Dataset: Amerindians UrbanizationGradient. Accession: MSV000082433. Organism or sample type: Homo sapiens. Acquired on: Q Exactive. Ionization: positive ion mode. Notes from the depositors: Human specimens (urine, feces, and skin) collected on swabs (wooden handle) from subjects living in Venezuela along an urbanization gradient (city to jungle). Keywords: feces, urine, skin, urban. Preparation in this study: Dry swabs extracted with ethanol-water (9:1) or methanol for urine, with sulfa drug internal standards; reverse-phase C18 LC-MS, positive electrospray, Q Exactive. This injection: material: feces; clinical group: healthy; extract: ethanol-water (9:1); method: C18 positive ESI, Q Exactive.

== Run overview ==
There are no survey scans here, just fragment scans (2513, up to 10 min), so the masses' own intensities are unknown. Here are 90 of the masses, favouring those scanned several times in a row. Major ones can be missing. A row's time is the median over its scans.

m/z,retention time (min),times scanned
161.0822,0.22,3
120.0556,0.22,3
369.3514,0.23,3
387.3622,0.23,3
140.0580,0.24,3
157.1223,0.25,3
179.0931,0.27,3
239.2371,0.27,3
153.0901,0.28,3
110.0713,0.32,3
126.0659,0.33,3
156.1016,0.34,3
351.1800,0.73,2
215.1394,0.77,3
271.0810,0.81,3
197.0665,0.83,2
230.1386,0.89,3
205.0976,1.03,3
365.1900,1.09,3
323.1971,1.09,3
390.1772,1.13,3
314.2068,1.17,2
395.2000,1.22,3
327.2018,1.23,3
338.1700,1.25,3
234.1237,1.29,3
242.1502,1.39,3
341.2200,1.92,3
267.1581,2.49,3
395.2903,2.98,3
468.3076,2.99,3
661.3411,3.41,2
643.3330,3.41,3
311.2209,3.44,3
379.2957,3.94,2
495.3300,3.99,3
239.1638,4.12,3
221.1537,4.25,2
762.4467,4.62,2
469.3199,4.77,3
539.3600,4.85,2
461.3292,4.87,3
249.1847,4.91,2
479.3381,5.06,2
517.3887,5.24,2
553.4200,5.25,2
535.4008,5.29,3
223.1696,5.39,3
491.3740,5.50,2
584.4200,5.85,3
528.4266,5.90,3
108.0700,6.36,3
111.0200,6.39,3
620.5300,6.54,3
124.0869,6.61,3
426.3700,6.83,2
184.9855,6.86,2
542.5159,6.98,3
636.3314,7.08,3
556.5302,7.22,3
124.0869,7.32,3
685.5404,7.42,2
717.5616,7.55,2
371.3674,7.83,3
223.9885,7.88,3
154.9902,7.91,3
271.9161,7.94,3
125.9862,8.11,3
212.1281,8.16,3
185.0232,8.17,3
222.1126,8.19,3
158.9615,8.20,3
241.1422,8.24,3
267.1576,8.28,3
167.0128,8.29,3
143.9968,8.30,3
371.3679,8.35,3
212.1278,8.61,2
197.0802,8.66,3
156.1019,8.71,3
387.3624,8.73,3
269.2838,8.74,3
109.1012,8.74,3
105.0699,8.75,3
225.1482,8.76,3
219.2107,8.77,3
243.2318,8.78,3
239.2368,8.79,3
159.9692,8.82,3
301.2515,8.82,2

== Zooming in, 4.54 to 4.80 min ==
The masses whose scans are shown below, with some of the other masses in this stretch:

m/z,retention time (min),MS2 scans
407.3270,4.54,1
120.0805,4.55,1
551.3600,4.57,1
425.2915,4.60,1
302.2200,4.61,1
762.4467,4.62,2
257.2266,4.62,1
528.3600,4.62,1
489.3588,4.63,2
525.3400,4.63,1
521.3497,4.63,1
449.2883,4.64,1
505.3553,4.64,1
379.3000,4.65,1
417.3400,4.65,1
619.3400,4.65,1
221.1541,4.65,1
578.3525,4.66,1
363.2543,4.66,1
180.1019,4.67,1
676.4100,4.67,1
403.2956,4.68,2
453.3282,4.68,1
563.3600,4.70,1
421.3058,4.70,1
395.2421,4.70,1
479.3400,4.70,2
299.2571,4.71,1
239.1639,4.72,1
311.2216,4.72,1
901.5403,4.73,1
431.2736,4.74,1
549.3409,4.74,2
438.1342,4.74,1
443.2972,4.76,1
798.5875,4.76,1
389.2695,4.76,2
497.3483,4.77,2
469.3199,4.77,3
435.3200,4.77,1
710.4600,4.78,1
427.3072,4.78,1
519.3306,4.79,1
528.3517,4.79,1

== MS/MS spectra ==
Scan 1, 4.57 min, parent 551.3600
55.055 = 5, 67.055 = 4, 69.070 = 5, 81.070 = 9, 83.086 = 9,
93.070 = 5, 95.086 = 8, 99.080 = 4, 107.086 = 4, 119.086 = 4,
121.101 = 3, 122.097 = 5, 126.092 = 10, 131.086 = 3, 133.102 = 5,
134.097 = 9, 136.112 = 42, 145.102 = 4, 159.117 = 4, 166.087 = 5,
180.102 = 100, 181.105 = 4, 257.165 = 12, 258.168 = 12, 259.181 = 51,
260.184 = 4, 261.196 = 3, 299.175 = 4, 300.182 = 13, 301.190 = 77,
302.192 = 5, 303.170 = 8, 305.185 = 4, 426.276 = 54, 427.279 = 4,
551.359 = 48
Low-mass fragments fit 136.112 C9H14N+, 134.097 C9H12N+, 95.086 C7H11+, 93.070 C7H9+, 83.086 C6H11+, 81.070 C6H9+, 69.070 C5H9+. No formula scored well. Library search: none.

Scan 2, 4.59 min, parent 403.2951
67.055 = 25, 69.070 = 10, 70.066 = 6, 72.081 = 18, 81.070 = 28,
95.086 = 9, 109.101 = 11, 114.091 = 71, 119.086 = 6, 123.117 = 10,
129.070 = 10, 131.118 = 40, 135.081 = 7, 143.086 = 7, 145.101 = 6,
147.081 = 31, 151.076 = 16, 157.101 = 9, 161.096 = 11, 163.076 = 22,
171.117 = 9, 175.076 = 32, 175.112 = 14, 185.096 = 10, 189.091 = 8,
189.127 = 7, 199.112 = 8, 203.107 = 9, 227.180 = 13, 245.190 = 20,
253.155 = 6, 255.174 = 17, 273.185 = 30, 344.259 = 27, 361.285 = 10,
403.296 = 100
Ion formula probably C24H39N2O3+.
Assigned peaks: 67.055 C5H7+; 69.070 C5H9+; 70.066 C4H8N+; 72.081 C4H10N+; 81.070 C6H9+; 95.086 C7H11+; 109.101 C8H13+; 114.091 C6H12NO+; 119.086 C9H11+; 123.117 C9H15+; 129.070 C10H9+; 131.118 C6H15N2O+; 135.081 C9H11O+; 143.086 C11H11+; 145.101 C11H13+; 147.081 C10H11O+; 151.076 C9H11O2+; 157.101 C12H13+; 161.096 C11H13O+; 163.076 C10H11O2+; 171.117 C13H15+; 175.076 C11H11O2+; 175.112 C12H15O+; 185.096 C13H13O+; 189.091 C12H13O2+; 189.127 C13H17O+; 199.112 C14H15O+; 203.107 C13H15O2+; 227.180 C17H23+; 245.190 C17H25O+; 253.155 C13H21N2O3+; 255.174 C18H23O+; 273.185 C18H25O2+; 344.259 C22H34NO2+ (loss of C2H5NO); 361.285 C22H37N2O2+ (loss of C2H2O); 403.296 C24H39N2O3+ precursor

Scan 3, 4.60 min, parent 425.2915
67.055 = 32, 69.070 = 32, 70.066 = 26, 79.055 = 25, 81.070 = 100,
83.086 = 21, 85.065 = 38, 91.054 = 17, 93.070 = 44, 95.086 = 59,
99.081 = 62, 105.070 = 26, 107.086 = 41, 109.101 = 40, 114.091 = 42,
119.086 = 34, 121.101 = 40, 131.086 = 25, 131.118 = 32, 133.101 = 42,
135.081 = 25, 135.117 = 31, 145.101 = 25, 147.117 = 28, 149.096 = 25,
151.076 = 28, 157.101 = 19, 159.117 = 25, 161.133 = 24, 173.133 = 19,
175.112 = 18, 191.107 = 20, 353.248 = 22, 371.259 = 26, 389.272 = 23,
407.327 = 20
Losses from the precursor: 2 H2O to 389.272, 3 H2O to 371.259. Low-mass fragments fit 173.133 C13H17+, 161.133 C12H17+, 159.117 C12H15+, 157.101 C12H13+, 147.117 C11H15+, 145.101 C11H13+, 135.117 C10H15+, 131.086 C10H11+, 119.086 C9H11+, 109.101 C8H13+, 107.086 C8H11+, 105.070 C8H9+, 95.086 C7H11+, 93.070 C7H9+, 91.054 C7H7+, 83.086 C6H11+, 81.070 C6H9+, 79.055 C6H7+, 70.066 C4H8N+, 69.070 C5H9+, 67.055 C5H7+. Often a marker: 91.054 (benzyl or tropylium), 70.066 (proline immonium); isomers are possible. Candidate ion formulas, none certain: C25H37N4O2+, score 0.08. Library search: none.

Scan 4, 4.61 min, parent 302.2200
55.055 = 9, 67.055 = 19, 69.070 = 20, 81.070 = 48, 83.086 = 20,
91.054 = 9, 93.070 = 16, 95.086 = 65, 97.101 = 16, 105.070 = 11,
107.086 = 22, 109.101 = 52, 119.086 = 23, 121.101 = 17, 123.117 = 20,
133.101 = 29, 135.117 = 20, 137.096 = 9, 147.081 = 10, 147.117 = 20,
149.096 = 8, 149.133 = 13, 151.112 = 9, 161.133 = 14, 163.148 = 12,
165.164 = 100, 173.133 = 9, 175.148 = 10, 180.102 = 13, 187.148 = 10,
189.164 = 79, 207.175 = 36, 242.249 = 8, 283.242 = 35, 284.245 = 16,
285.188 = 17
Low-mass fragments fit 165.164 C12H21+, 163.148 C12H19+, 161.133 C12H17+, 149.133 C11H17+, 147.117 C11H15+, 135.117 C10H15+, 123.117 C9H15+, 119.086 C9H11+, 109.101 C8H13+, 107.086 C8H11+, 105.070 C8H9+, 97.101 C7H13+, 95.086 C7H11+, 93.070 C7H9+, 91.054 C7H7+, 83.086 C6H11+, 81.070 C6H9+, 69.070 C5H9+, 67.055 C5H7+, 55.055 C4H7+. No formula scored well. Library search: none.

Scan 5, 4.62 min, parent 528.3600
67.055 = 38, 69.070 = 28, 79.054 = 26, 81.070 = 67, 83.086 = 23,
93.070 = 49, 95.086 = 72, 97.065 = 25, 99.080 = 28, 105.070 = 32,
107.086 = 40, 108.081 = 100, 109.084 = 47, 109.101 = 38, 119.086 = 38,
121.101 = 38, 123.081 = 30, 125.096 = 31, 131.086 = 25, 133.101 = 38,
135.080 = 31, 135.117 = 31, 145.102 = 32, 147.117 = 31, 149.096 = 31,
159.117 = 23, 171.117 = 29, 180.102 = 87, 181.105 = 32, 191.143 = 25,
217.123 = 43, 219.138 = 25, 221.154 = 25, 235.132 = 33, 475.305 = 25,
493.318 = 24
Low-mass fragments fit 171.117 C13H15+, 159.117 C12H15+, 147.117 C11H15+, 145.102 C11H13+, 135.117 C10H15+, 131.086 C10H11+, 119.086 C9H11+, 109.101 C8H13+, 108.081 C7H10N+, 107.086 C8H11+, 105.070 C8H9+, 95.086 C7H11+, 93.070 C7H9+, 83.086 C6H11+, 81.070 C6H9+, 79.054 C6H7+, 69.070 C5H9+, 67.055 C5H7+. Candidate ion formulas, none certain: C32H51NO3P+, score 0.49. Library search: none.

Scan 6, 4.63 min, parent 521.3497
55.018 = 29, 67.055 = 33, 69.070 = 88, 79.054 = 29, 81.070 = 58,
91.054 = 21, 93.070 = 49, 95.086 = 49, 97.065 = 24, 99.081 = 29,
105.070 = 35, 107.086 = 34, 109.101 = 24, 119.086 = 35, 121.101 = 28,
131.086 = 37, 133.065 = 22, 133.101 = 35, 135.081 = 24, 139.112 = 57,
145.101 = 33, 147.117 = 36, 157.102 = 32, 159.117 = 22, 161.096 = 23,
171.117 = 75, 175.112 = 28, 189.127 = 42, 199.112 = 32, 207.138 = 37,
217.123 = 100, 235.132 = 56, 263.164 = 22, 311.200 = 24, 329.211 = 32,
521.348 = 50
Ion formula C30H49O7+; adduct and structure open. A better scan would help confirm this.
Assigned peaks: 55.018 C3H3O+; 67.055 C5H7+; 69.070 C5H9+; 79.054 C6H7+; 81.070 C6H9+; 91.054 C7H7+; 93.070 C7H9+; 95.086 C7H11+; 97.065 C6H9O+; 99.081 C6H11O+; 105.070 C8H9+; 107.086 C8H11+; 109.101 C8H13+; 119.086 C9H11+; 131.086 C10H11+; 133.065 C9H9O+; 135.081 C9H11O+; 139.112 C9H15O+; 145.101 C11H13+; 147.117 C11H15+; 157.102 C12H13+; 159.117 C12H15+; 161.096 C11H13O+; 171.117 C13H15+; 175.112 C12H15O+; 189.127 C13H17O+; 199.112 C14H15O+; 207.138 C13H19O2+; 217.123 C14H17O2+; 235.132 C14H19O3+; 263.164 C16H23O3+; 329.211 C21H29O3+; 521.348 C30H49O7+ precursor

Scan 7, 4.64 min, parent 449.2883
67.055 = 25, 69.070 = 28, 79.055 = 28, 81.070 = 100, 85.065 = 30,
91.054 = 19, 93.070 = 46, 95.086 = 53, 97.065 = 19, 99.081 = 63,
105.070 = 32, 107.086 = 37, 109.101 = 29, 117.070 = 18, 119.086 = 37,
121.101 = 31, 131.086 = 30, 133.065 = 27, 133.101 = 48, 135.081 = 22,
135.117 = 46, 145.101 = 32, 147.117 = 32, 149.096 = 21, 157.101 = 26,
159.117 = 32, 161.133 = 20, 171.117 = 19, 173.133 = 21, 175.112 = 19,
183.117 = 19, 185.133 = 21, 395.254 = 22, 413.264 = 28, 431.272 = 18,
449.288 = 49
Ion formula C26H41O6+; adduct and structure open.
Assigned peaks: 67.055 C5H7+; 69.070 C5H9+; 79.055 C6H7+; 81.070 C6H9+; 85.065 C5H9O+; 91.054 C7H7+; 93.070 C7H9+; 95.086 C7H11+; 97.065 C6H9O+; 99.081 C6H11O+; 105.070 C8H9+; 107.086 C8H11+; 109.101 C8H13+; 117.070 C9H9+; 119.086 C9H11+; 131.086 C10H11+; 133.065 C9H9O+; 135.081 C9H11O+; 135.117 C10H15+; 145.101 C11H13+; 147.117 C11H15+; 149.096 C10H13O+; 157.101 C12H13+; 159.117 C12H15+; 161.133 C12H17+; 171.117 C13H15+; 173.133 C13H17+; 175.112 C12H15O+; 183.117 C14H15+; 185.133 C14H17+; 449.288 C26H41O6+ precursor

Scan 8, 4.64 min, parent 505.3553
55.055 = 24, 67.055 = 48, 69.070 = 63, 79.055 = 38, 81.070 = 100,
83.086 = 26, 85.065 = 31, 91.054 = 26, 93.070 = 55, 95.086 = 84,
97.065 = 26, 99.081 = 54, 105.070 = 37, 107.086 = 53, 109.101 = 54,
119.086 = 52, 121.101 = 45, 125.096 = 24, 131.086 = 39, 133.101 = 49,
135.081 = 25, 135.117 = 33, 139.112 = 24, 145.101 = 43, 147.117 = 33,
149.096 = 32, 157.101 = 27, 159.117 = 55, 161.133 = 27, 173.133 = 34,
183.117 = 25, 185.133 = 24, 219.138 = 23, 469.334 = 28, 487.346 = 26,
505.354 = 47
Ion formula C30H49O6+; adduct and structure open.
Assigned peaks: 55.055 C4H7+; 67.055 C5H7+; 69.070 C5H9+; 79.055 C6H7+; 81.070 C6H9+; 83.086 C6H11+; 85.065 C5H9O+; 91.054 C7H7+; 93.070 C7H9+; 95.086 C7H11+; 97.065 C6H9O+; 99.081 C6H11O+; 105.070 C8H9+; 107.086 C8H11+; 109.101 C8H13+; 119.086 C9H11+; 125.096 C8H13O+; 131.086 C10H11+; 135.081 C9H11O+; 135.117 C10H15+; 139.112 C9H15O+; 145.101 C11H13+; 147.117 C11H15+; 149.096 C10H13O+; 157.101 C12H13+; 159.117 C12H15+; 161.133 C12H17+; 173.133 C13H17+; 183.117 C14H15+; 185.133 C14H17+; 219.138 C14H19O2+; 469.334 C30H45O4+ (loss of 2 H2O); 505.354 C30H49O6+ precursor

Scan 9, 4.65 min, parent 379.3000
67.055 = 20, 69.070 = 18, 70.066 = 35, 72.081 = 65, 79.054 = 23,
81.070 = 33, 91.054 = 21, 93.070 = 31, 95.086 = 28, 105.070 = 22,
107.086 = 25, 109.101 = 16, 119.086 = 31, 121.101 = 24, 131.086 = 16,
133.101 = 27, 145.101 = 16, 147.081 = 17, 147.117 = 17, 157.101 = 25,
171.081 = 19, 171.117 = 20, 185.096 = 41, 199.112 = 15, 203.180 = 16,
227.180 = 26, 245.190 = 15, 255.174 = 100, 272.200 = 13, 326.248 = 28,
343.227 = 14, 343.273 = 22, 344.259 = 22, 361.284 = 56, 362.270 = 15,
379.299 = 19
Low-mass fragments fit 171.117 C13H15+, 157.101 C12H13+, 147.117 C11H15+, 145.101 C11H13+, 131.086 C10H11+, 119.086 C9H11+, 109.101 C8H13+, 107.086 C8H11+, 105.070 C8H9+, 95.086 C7H11+, 93.070 C7H9+, 91.054 C7H7+, 81.070 C6H9+, 79.054 C6H7+, 72.081 C4H10N+, 70.066 C4H8N+, 69.070 C5H9+, 67.055 C5H7+. Often a marker: 91.054 (benzyl or tropylium), 70.066 (proline immonium); isomers are possible. No formula scored well. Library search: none.

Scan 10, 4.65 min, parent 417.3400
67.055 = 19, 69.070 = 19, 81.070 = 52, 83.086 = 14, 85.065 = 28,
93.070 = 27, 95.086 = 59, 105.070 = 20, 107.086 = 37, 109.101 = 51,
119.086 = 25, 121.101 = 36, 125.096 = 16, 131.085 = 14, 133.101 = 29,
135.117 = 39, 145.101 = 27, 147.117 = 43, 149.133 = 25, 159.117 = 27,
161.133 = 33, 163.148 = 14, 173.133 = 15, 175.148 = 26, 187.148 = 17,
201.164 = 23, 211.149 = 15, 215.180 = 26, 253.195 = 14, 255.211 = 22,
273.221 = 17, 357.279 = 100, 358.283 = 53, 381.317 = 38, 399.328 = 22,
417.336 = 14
Losses from the precursor: H2O to 399.328. Low-mass fragments fit 173.133 C13H17+, 163.148 C12H19+, 161.133 C12H17+, 159.117 C12H15+, 149.133 C11H17+, 147.117 C11H15+, 145.101 C11H13+, 135.117 C10H15+, 131.085 C10H11+, 119.086 C9H11+, 109.101 C8H13+, 107.086 C8H11+, 105.070 C8H9+, 95.086 C7H11+, 93.070 C7H9+, 83.086 C6H11+, 81.070 C6H9+, 69.070 C5H9+, 67.055 C5H7+. No formula scored well. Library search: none.

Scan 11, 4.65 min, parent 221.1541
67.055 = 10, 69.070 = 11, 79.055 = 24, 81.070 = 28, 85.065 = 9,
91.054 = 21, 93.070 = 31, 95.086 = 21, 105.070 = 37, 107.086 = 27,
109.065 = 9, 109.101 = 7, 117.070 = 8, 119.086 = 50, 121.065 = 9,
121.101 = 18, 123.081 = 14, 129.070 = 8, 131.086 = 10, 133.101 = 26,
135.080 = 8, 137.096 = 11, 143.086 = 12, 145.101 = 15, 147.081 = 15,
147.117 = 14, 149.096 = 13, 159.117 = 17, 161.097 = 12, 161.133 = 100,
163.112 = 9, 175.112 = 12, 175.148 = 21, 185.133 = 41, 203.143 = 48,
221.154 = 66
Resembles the [M+H-H2O]+ spectrum of Walleminone (C=C1CC(O)C(O)C(C)C(=O)CC2C1CC2(C)C, m/z 235.1693); the precursor differs by -CH2. (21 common, 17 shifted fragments) Ion formula C14H21O2+. The link is tentative.
Assigned peaks: 67.055 C5H7+; 69.070 C5H9+; 79.055 C6H7+; 81.070 C6H9+; 91.054 C7H7+; 93.070 C7H9+; 95.086 C7H11+; 105.070 C8H9+; 107.086 C8H11+; 109.065 C7H9O+; 109.101 C8H13+; 117.070 C9H9+; 119.086 C9H11+; 121.065 C8H9O+; 123.081 C8H11O+ (loss of C6H10O); 131.086 C10H11+ (loss of C4H10O2); 135.080 C9H11O+ (loss of C5H10O); 137.096 C9H13O+ (loss of C5H8O); 143.086 C11H11+; 145.101 C11H13+ (loss of C3H8O2); 147.081 C10H11O+ (loss of C4H10O); 147.117 C11H15+ (loss of C3H6O2); 149.096 C10H13O+ (loss of C4H8O); 159.117 C12H15+ (loss of C2H6O2); 161.097 C11H13O+ (loss of C3H8O); 161.133 C12H17+ (loss of C2H4O2); 163.112 C11H15O+ (loss of C3H6O); 175.112 C12H15O+ (loss of C2H6O); 175.148 C13H19+ (loss of CH2O2); 185.133 C14H17+ (loss of 2 H2O); 203.143 C14H19O+ (loss of H2O); 221.154 C14H21O2+ precursor

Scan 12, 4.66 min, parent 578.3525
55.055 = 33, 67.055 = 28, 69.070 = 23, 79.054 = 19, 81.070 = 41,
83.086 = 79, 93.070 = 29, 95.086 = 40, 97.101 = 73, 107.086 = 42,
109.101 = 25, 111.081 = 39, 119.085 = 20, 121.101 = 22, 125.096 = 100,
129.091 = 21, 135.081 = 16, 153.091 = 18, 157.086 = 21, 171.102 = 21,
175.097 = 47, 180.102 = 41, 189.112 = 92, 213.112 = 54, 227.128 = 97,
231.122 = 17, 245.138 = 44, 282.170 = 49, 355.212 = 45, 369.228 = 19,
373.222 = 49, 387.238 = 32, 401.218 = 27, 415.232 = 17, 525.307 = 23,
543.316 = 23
Ion formula probably C28H52NO11+.
Assigned peaks: 55.055 C4H7+; 67.055 C5H7+; 69.070 C5H9+; 79.054 C6H7+; 81.070 C6H9+; 83.086 C6H11+; 93.070 C7H9+; 95.086 C7H11+; 97.101 C7H13+; 107.086 C8H11+; 109.101 C8H13+; 111.081 C7H11O+; 119.085 C9H11+; 125.096 C8H13O+; 129.091 C7H13O2+; 135.081 C9H11O+; 153.091 C9H13O2+; 157.086 C8H13O3+; 171.102 C9H15O3+; 175.097 C8H15O4+; 180.102 C10H14NO2+; 189.112 C9H17O4+; 213.112 C11H17O4+; 227.128 C12H19O4+; 231.122 C11H19O5+; 245.138 C12H21O5+; 282.170 C15H24NO4+; 355.212 C19H31O6+; 369.228 C20H33O6+; 373.222 C19H33O7+; 387.238 C20H35O7+; 401.218 C20H33O8+; 415.232 C21H35O8+; 525.307 C28H45O9+ (loss of 2 H2O + NH3); 543.316 C28H47O10+ (loss of H2O + NH3)

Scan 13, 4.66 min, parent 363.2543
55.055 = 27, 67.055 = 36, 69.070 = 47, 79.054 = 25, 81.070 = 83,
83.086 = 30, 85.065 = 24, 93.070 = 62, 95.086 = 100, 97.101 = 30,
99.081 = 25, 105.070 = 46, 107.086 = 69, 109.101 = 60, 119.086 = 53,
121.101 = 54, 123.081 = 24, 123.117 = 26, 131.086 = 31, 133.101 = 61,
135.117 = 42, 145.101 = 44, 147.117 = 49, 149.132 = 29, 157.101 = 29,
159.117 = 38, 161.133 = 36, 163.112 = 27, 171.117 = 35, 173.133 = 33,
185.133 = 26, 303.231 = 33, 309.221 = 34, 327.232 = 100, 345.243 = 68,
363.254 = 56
Ion formula C22H35O4+; adduct and structure open.
Assigned peaks: 55.055 C4H7+; 67.055 C5H7+; 69.070 C5H9+; 79.054 C6H7+; 81.070 C6H9+; 83.086 C6H11+; 85.065 C5H9O+; 93.070 C7H9+; 95.086 C7H11+; 97.101 C7H13+; 99.081 C6H11O+; 105.070 C8H9+; 107.086 C8H11+; 109.101 C8H13+; 119.086 C9H11+; 123.081 C8H11O+; 123.117 C9H15+; 131.086 C10H11+; 135.117 C10H15+; 145.101 C11H13+; 147.117 C11H15+; 149.132 C11H17+; 157.101 C12H13+; 159.117 C12H15+; 161.133 C12H17+; 163.112 C11H15O+; 171.117 C13H15+; 173.133 C13H17+; 185.133 C14H17+; 303.231 C20H31O2+ (loss of C2H4O2); 309.221 C22H29O+ (loss of 3 H2O); 327.232 C22H31O2+ (loss of 2 H2O); 345.243 C22H33O3+ (loss of H2O); 363.254 C22H35O4+ precursor

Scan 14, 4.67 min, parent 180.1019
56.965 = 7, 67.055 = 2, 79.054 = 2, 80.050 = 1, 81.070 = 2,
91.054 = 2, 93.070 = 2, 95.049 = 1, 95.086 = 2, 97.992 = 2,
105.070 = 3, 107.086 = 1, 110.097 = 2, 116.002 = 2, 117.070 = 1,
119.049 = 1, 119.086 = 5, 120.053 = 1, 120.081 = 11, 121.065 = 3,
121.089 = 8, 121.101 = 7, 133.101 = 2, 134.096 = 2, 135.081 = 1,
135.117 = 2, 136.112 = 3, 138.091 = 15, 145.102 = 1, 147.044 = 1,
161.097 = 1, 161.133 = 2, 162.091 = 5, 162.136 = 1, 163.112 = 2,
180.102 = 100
Ion formula C10H14NO2+; adduct and structure open.
Assigned peaks: 67.055 C5H7+; 79.054 C6H7+; 80.050 C5H6N+; 81.070 C6H9+ (loss of C4H5NO2); 91.054 C7H7+ (loss of C3H7NO2); 93.070 C7H9+ (loss of C3H5NO2); 95.049 C6H7O+ (loss of C4H7NO); 95.086 C7H11+ (loss of C3H3NO2); 105.070 C8H9+ (loss of C2H5NO2); 107.086 C8H11+ (loss of C2H3NO2); 110.097 C7H12N+ (loss of C3H2O2); 117.070 C9H9+ (loss of CH5NO2); 119.049 C8H7O+ (loss of C2H7NO); 119.086 C9H11+ (loss of CH3NO2); 120.081 C8H10N+ (loss of C2H4O2); 121.065 C8H9O+ (loss of C2H5NO); 134.096 C9H12N+ (loss of CH2O2); 135.081 C9H11O+ (loss of CH3NO); 136.112 C9H14N+ (loss of CO2); 138.091 C8H12NO+ (loss of C2H2O); 162.091 C10H12NO+ (loss of H2O); 180.102 C10H14NO2+ precursor

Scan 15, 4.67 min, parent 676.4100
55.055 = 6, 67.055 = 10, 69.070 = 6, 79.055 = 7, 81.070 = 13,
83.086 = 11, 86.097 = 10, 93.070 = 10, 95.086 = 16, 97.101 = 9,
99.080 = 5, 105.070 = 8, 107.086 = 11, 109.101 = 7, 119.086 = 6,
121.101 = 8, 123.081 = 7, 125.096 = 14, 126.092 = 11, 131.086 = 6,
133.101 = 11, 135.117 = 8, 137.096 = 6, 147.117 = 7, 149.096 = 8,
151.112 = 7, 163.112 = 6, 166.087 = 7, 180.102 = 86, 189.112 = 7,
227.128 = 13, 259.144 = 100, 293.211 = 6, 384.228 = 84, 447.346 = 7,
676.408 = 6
Low-mass fragments fit 147.117 C11H15+, 135.117 C10H15+, 131.086 C10H11+, 119.086 C9H11+, 109.101 C8H13+, 107.086 C8H11+, 105.070 C8H9+, 97.101 C7H13+, 95.086 C7H11+, 93.070 C7H9+, 86.097 C5H12N+, 83.086 C6H11+, 81.070 C6H9+, 79.055 C6H7+, 69.070 C5H9+, 67.055 C5H7+, 55.055 C4H7+. No formula scored well. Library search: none.

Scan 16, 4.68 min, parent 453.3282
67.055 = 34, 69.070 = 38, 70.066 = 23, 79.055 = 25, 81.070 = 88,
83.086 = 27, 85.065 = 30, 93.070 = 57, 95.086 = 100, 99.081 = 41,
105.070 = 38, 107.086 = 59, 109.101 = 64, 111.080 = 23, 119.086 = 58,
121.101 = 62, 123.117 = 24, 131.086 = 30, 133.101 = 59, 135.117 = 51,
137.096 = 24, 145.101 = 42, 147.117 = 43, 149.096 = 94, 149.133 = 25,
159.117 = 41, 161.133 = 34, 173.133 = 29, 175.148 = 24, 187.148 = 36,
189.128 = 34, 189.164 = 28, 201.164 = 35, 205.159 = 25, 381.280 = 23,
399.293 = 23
Low-mass fragments fit 173.133 C13H17+, 161.133 C12H17+, 159.117 C12H15+, 149.133 C11H17+, 147.117 C11H15+, 145.101 C11H13+, 135.117 C10H15+, 131.086 C10H11+, 123.117 C9H15+, 119.086 C9H11+, 109.101 C8H13+, 107.086 C8H11+, 105.070 C8H9+, 95.086 C7H11+, 93.070 C7H9+, 83.086 C6H11+, 81.070 C6H9+, 79.055 C6H7+, 70.066 C4H8N+, 69.070 C5H9+, 67.055 C5H7+. Often a marker: 70.066 (proline immonium); isomers are possible. No formula scored well. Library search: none.

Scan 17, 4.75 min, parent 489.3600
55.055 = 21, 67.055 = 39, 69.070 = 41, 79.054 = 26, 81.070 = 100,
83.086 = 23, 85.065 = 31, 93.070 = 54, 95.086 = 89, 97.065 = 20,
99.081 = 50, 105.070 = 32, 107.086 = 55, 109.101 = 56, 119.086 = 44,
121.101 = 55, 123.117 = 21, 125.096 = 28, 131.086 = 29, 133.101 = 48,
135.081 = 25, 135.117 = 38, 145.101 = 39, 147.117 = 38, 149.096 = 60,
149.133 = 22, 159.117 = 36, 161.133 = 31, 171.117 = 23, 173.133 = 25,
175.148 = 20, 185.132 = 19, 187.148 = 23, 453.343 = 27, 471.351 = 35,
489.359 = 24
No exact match. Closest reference: alisol A 24-acetate, CC(=O)OC(C(O)CC(C)C1=C2CC(O)C3C4(C)CCC(=O)C(C)(C)C4CCC3(C)C2(C)CC1)C(C)(C)O ([M+H-H2O]+ 515.3731), shifted by -26.0157 (-C2H2). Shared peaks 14, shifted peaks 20. That gives C30H49O5+. The scaffold is a hypothesis.
Assigned peaks: 55.055 C4H7+; 67.055 C5H7+; 69.070 C5H9+; 79.054 C6H7+; 81.070 C6H9+; 83.086 C6H11+; 85.065 C5H9O+; 93.070 C7H9+; 95.086 C7H11+; 97.065 C6H9O+; 99.081 C6H11O+; 105.070 C8H9+; 107.086 C8H11+; 109.101 C8H13+; 119.086 C9H11+; 123.117 C9H15+; 125.096 C8H13O+; 131.086 C10H11+; 135.081 C9H11O+; 135.117 C10H15+; 145.101 C11H13+; 147.117 C11H15+; 149.096 C10H13O+; 149.133 C11H17+; 159.117 C12H15+; 161.133 C12H17+; 171.117 C13H15+; 173.133 C13H17+; 175.148 C13H19+; 185.132 C14H17+; 187.148 C14H19+; 489.359 C30H49O5+ precursor

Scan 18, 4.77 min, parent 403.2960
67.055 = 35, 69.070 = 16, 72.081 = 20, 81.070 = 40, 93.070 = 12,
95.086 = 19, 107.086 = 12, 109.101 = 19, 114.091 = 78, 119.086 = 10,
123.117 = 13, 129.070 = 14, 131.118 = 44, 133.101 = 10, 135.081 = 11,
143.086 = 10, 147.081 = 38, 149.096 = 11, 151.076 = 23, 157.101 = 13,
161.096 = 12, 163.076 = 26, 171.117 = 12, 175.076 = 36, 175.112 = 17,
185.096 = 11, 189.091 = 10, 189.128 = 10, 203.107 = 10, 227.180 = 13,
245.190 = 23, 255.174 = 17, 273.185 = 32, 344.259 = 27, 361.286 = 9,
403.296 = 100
Ion formula probably C24H39N2O3+.
Assigned peaks: 67.055 C5H7+; 69.070 C5H9+; 72.081 C4H10N+; 81.070 C6H9+; 93.070 C7H9+; 95.086 C7H11+; 107.086 C8H11+; 109.101 C8H13+; 114.091 C6H12NO+; 119.086 C9H11+; 123.117 C9H15+; 129.070 C10H9+; 131.118 C6H15N2O+; 135.081 C9H11O+; 143.086 C11H11+; 147.081 C10H11O+; 149.096 C10H13O+; 151.076 C9H11O2+; 157.101 C12H13+; 161.096 C11H13O+; 163.076 C10H11O2+; 171.117 C13H15+; 175.076 C11H11O2+; 175.112 C12H15O+; 185.096 C13H13O+; 189.091 C12H13O2+; 189.128 C13H17O+; 203.107 C13H15O2+; 227.180 C17H23+; 245.190 C17H25O+; 255.174 C18H23O+; 273.185 C18H25O2+; 344.259 C22H34NO2+ (loss of C2H5NO); 361.286 C22H37N2O2+ (loss of C2H2O); 403.296 C24H39N2O3+ precursor

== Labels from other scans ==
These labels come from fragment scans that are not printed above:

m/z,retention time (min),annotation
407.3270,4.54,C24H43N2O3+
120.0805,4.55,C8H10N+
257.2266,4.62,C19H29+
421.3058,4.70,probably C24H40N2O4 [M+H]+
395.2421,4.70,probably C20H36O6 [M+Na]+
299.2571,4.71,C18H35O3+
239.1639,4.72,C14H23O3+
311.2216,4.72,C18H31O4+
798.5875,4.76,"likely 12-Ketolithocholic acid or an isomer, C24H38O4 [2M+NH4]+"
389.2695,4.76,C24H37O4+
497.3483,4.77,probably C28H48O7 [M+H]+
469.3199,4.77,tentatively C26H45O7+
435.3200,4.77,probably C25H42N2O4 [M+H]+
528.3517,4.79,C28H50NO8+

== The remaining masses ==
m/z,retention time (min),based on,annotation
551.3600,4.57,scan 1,unknown
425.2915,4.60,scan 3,unknown
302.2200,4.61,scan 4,unknown
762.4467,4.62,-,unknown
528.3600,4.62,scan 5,unknown
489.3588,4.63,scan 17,C30H49O5+
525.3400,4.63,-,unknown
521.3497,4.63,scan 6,probably C30H49O7+
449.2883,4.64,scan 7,C26H41O6+
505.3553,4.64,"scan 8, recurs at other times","C30H49O6+ (perhaps background, or a peak's tail)"
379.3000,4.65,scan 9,unknown
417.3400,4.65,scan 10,unknown
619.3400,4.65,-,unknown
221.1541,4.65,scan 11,C14H21O2+
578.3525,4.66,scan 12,tentatively C28H52NO11+
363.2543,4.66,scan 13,C22H35O4+
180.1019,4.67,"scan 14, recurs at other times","C10H14NO2+ (perhaps background, or a peak's tail)"
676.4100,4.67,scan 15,unknown
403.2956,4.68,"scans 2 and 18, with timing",probably [M+H-H2O]+ of the molecule that gives 421.3058 (C24H40N2O4)
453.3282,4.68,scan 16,unknown
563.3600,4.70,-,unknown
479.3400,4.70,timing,probably [M+H-H2O]+ of the molecule that gives 497.3483 (C28H48O7)
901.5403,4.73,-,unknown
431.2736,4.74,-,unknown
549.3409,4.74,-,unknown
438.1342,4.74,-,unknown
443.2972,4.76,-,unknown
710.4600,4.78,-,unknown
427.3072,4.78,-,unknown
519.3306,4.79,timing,probably [M+Na]+ of the molecule that gives 497.3483 (C28H48O7)

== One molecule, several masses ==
- At 4.70 min, 2 masses probably come from one molecule, C24H40N2O4: 421.3058 [M+H]+ and 403.2956 [M+H-H2O]+.
- At 4.77 min, 3 masses probably come from one molecule, C28H48O7: 497.3483 [M+H]+, 519.3306 [M+Na]+ and 479.3400 [M+H-H2O]+.